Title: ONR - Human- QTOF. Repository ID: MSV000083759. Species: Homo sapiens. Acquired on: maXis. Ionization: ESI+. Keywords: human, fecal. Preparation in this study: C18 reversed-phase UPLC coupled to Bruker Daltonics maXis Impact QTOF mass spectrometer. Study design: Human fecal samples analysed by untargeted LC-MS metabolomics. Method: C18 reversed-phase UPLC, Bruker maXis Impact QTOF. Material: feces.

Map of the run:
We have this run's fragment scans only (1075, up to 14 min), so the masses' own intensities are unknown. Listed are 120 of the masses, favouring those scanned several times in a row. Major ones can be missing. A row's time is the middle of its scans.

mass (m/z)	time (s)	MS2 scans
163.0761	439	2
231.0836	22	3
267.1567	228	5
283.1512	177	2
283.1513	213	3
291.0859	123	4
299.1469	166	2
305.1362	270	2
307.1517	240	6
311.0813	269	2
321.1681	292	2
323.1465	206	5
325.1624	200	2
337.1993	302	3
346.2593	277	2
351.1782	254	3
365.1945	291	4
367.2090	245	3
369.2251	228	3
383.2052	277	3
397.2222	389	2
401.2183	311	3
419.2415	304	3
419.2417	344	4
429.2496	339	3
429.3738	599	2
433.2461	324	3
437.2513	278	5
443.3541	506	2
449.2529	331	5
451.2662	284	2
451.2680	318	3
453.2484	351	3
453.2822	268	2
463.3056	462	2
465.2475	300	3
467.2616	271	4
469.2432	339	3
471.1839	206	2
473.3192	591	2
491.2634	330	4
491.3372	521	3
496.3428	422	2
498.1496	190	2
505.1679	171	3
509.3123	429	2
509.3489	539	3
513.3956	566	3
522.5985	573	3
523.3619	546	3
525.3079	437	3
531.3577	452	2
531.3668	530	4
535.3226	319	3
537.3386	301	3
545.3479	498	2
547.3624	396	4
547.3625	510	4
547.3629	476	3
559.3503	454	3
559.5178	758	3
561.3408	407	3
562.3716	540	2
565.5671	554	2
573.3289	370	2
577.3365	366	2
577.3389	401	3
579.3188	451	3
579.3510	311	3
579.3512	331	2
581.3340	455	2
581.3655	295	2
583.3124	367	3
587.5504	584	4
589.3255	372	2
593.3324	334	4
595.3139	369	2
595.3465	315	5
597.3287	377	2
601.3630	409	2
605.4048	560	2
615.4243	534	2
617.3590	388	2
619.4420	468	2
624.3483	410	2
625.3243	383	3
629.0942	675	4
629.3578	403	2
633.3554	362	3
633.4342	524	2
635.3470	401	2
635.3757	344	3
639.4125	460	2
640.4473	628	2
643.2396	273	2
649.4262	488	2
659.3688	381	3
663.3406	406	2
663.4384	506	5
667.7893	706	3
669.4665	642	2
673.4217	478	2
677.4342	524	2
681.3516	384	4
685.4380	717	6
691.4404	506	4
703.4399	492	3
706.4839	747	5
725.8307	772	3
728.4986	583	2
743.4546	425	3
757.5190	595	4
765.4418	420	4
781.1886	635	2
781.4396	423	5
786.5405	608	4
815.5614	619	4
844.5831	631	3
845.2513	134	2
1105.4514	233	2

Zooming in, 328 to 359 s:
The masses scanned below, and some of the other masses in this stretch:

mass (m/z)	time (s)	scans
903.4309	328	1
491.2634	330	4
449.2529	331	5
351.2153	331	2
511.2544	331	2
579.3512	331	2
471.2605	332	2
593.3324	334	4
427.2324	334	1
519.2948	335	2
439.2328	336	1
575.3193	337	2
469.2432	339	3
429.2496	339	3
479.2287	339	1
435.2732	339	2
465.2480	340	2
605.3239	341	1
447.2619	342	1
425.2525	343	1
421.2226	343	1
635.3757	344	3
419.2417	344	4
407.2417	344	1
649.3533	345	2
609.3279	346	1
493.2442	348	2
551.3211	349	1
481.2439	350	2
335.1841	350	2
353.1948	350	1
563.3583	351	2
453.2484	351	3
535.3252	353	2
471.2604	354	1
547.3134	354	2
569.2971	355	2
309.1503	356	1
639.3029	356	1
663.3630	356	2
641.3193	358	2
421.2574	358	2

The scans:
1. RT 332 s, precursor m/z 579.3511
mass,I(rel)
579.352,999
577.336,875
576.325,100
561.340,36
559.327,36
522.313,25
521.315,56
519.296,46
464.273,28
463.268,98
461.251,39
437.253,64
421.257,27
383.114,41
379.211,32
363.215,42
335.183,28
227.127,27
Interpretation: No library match. Ranked ion formulas (unconfirmed): C32H51O9+, score 0.45.

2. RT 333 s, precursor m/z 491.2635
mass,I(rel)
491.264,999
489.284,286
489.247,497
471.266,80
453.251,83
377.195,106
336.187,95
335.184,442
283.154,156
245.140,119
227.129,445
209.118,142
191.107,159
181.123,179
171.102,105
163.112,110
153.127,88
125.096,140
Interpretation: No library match. Ranked ion formulas (unconfirmed): C27H39O8+, score 0.72; C22H39N2O10+, score 0.09. Under C27H39O8+: fragments: 453.251 C24H37O8+, 377.195 C21H29O6+, 335.184 C19H27O5+, 283.154 C15H23O5+, 245.140 C12H21O5+, 227.129 C12H19O4+, 209.118 C12H17O3+, 191.107 C12H15O2+, 181.123 C11H17O2+, 171.102 C9H15O3+, 163.112 C11H15O+, 153.127 C10H17O+.

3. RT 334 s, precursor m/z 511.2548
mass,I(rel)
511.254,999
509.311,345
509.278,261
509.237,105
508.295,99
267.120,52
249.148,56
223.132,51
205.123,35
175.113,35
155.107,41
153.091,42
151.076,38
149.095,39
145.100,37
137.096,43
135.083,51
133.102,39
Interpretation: Ion formula probably C24H40NaO10+. This scan alone may not settle the call.

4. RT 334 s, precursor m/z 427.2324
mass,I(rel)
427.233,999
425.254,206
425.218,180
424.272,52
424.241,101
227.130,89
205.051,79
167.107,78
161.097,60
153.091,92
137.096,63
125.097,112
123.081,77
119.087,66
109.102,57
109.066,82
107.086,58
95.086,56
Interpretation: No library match. No formula scored well. By mass alone: 109.102 C8H13+, 107.086 C8H11+, 95.086 C7H11+.

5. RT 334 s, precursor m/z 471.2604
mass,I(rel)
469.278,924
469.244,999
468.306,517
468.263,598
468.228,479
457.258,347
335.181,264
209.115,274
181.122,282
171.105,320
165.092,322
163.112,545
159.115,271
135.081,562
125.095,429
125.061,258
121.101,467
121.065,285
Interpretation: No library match. No formula scored well.

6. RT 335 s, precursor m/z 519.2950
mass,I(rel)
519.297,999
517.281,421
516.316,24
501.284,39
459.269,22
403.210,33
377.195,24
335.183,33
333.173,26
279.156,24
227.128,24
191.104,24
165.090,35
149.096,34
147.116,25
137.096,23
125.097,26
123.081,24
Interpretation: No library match. Ranked ion formulas (unconfirmed): C29H43O8+, score 0.76. If right, neutral C29H42O8, [M+H]+. Under C29H43O8+: assigned ions: 501.284 C29H41O7+, 459.269 C27H39O6+, 403.210 C23H31O6+, 377.195 C21H29O6+, 335.183 C19H27O5+, 333.173 C19H25O5+, 279.156 C16H23O4+, 227.128 C12H19O4+, 165.090 C10H13O2+, 149.096 C10H13O+, 147.116 C11H15+, 137.096 C9H13O+, 123.081 C8H11O+.

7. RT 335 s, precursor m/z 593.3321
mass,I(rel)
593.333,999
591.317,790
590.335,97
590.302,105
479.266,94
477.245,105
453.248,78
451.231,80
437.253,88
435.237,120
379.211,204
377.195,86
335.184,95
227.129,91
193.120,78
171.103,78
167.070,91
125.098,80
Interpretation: C30H50NaO10+; most likely C30H50O10 as [M+Na]+. No structure assigned.
Annotated peaks:
593.333 C30H50NaO10+ (precursor)
477.245 C24H38NaO8+
227.129 C12H19O4+
171.103 C9H15O3+
167.070 C9H11O3+

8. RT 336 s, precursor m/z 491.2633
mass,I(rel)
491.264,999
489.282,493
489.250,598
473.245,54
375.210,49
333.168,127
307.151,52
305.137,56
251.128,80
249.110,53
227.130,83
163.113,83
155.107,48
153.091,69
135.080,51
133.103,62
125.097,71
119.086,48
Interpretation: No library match. No formula scored well.

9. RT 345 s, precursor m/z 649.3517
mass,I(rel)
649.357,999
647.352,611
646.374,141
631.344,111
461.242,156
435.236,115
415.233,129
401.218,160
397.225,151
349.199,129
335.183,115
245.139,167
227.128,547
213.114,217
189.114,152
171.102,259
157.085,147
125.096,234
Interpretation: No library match. No formula scored well. Precursor loses H2O to 631.344.

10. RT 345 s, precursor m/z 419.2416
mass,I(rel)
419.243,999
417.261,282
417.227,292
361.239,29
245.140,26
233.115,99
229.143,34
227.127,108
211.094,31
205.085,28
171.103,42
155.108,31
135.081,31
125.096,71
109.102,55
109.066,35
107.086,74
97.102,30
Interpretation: Ion formula probably C22H36NaO6+. This scan alone may not settle the call.
Annotated peaks:
419.243 C22H36NaO6+ (precursor)
361.239 C22H33O4+
245.140 C12H21O5+
171.103 C9H15O3+
155.108 C9H15O2+
135.081 C9H11O+
109.102 C8H13+
109.066 C7H9O+
107.086 C8H11+
97.102 C7H13+

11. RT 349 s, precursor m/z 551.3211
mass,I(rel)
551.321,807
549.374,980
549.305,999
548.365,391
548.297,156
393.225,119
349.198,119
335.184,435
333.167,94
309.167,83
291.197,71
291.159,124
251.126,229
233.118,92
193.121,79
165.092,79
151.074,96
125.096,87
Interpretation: Ion formula probably C28H48NaO9+.

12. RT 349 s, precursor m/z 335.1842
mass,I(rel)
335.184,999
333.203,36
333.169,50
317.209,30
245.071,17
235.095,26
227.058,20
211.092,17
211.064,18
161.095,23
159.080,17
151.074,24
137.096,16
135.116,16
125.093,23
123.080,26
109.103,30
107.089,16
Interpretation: Ion formula probably C14H27N2O7+. The call may need more than this one scan.
Annotated peaks:
335.184 C14H27N2O7+ (precursor)
211.092 C6H15N2O6+
161.095 C11H13O+
159.080 C11H11O+
151.074 C9H11O2+
137.096 C9H13O+
135.116 C10H15+
123.080 C8H11O+
109.103 C8H13+

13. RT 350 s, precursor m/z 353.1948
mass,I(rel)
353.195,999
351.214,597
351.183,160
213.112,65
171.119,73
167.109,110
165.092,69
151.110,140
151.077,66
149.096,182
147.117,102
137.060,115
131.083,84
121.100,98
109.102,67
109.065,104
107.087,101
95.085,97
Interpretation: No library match. No formula scored well. By mass alone: 107.087 C8H11+.

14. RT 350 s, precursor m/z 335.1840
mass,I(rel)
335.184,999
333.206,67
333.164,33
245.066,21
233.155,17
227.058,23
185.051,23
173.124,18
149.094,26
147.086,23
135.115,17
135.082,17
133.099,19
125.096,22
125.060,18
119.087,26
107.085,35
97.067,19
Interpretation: Ion formula probably C17H28NaO5+. The call may need more than this one scan.

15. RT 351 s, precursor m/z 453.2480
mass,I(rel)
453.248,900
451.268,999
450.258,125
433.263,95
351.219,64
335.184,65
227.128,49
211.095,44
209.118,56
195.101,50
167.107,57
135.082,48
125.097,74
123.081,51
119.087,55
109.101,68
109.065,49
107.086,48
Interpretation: Ion formula probably C24H37O8+. This ion alone may not settle the call. Much of the strong signal is not assigned to this ion.

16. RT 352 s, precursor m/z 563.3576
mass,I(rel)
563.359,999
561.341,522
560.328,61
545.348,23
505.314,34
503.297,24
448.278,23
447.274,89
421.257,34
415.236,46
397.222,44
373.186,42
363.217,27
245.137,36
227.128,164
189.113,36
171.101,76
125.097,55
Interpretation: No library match. Ranked ion formulas (unconfirmed): C32H51O8+, score 0.68. If right, neutral C32H50O8, [M+H]+. Under C32H51O8+: assigned product ions: 545.348 C32H49O7+, 505.314 C29H45O7+, 503.297 C29H43O7+, 447.274 C26H39O6+, 421.257 C24H37O6+, 415.236 C21H35O8+, 397.222 C21H33O7+, 373.186 C18H29O8+, 363.217 C21H31O5+, 245.137 C12H21O5+, 227.128 C12H19O4+, 189.113 C9H17O4+, 171.101 C9H15O3+.

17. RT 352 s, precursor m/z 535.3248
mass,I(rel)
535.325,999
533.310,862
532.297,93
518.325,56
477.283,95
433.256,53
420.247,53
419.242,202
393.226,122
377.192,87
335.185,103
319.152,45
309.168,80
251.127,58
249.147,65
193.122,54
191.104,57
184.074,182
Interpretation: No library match. Ranked ion formulas (unconfirmed): C30H47O8+, score 0.62; C25H47N2O10+, score 0.12; C28H48NaO8+, score 0.10. If right, neutral C30H46O8, [M+H]+. Under C30H47O8+: fragment formulas: 477.283 C27H41O7+, 433.256 C25H37O6+, 419.242 C24H35O6+, 393.226 C22H33O6+, 377.192 C21H29O6+, 335.185 C19H27O5+, 319.152 C18H23O5+, 309.168 C17H25O5+, 251.127 C14H19O4+, 249.147 C15H21O3+, 193.122 C12H17O2+, 191.104 C12H15O2+.

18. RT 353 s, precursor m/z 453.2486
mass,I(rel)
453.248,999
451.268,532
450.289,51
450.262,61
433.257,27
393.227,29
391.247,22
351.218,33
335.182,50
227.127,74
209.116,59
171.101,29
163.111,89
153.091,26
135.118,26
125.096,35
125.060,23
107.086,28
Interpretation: The ion is C24H37O8+. This ion alone may not settle the call.

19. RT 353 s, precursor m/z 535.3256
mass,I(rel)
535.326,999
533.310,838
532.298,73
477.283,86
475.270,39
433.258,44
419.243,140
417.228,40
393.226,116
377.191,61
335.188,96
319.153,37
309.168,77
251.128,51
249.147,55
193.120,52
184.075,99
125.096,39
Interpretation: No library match. Ranked ion formulas (unconfirmed): C30H47O8+, score 0.40.

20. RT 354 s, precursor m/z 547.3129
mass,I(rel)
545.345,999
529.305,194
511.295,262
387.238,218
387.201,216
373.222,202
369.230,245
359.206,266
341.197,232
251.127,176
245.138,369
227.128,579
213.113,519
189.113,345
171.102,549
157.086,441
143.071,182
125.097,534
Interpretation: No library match. No formula scored well. Precursor loses H2O to 529.305, 2 H2O to 511.295.

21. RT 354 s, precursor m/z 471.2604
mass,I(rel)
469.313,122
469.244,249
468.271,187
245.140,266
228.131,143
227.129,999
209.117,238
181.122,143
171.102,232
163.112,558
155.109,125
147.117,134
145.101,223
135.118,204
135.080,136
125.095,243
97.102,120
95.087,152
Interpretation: C24H39O9+; most likely C24H38O9 as [M+H]+. No structure assigned.
Annotated peaks:
245.140 C12H21O5+
227.129 C12H19O4+
209.117 C12H17O3+
181.122 C11H17O2+
171.102 C9H15O3+
163.112 C11H15O+
147.117 C11H15+
145.101 C11H13+
135.118 C10H15+
135.080 C9H11O+
97.102 C7H13+
95.087 C7H11+

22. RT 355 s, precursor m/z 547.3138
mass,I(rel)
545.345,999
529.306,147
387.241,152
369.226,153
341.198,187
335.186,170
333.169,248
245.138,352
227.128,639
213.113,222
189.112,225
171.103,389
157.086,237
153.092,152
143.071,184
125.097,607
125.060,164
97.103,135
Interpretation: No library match. No formula scored well. Precursor loses H2O to 529.306.

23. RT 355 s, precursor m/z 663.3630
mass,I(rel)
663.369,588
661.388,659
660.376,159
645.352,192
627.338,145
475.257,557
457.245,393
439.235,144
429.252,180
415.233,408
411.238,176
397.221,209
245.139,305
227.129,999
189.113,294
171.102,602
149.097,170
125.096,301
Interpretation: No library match. No formula scored well. Precursor loses H2O to 645.352, 2 H2O to 627.338.

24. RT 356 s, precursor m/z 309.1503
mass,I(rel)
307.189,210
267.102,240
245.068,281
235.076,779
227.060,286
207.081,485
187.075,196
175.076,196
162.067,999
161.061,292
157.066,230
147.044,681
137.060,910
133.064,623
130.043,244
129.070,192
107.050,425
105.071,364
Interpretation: Ion formula probably C20H21O3+.
Annotated peaks:
267.102 C17H15O3+ (loss of C3H6)
235.076 C16H11O2+ (loss of C4H10O)
207.081 C15H11O+
187.075 C12H11O2+
175.076 C11H11O2+
161.061 C10H9O2+
157.066 C11H9O+
147.044 C9H7O2+
137.060 C8H9O2+
133.064 C9H9O+
129.070 C10H9+
107.050 C7H7O+
105.071 C8H9+

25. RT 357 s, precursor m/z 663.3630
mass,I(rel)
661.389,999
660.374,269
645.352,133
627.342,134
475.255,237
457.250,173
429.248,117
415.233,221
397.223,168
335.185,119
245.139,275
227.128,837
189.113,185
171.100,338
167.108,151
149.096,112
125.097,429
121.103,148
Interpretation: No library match. No formula scored well. Precursor loses H2O to 645.352, 2 H2O to 627.342. By mass alone: 121.103 C9H13+.

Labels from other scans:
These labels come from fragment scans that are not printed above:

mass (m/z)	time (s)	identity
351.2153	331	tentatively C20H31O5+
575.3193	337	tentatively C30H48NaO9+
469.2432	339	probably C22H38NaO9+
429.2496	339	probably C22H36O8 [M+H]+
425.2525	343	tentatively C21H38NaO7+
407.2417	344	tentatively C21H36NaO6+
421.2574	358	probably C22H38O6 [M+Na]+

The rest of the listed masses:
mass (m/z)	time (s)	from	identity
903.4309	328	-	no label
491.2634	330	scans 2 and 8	no label
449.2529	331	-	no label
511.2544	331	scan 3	tentatively C24H40NaO10+
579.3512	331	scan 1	no label
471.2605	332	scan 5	no label
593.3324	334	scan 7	probably C30H50O10 [M+Na]+
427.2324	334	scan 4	no label
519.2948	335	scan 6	no label
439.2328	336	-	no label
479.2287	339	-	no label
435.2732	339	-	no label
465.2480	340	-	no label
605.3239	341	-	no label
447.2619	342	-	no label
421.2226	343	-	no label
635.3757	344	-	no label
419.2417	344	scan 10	tentatively C22H36NaO6+
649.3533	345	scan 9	no label
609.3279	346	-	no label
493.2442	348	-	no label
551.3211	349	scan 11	tentatively C28H48NaO9+
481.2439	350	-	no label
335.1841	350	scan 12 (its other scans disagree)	tentatively C14H27N2O7+
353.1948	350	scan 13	no label
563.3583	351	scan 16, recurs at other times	no label (perhaps background, or a peak's tail)
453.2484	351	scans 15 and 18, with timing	probably [M+H-H2O]+ of the molecule that gives 471.2604 (C24H38O9)
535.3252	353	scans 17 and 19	no label
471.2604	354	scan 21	probably C24H38O9 [M+H]+
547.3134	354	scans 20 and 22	no label
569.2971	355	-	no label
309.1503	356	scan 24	tentatively C20H21O3+
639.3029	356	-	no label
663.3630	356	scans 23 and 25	no label
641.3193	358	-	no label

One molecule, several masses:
- At 354 s, 2 masses probably come from one molecule, C24H38O9: 471.2604 [M+H]+ and 453.2484 [M+H-H2O]+.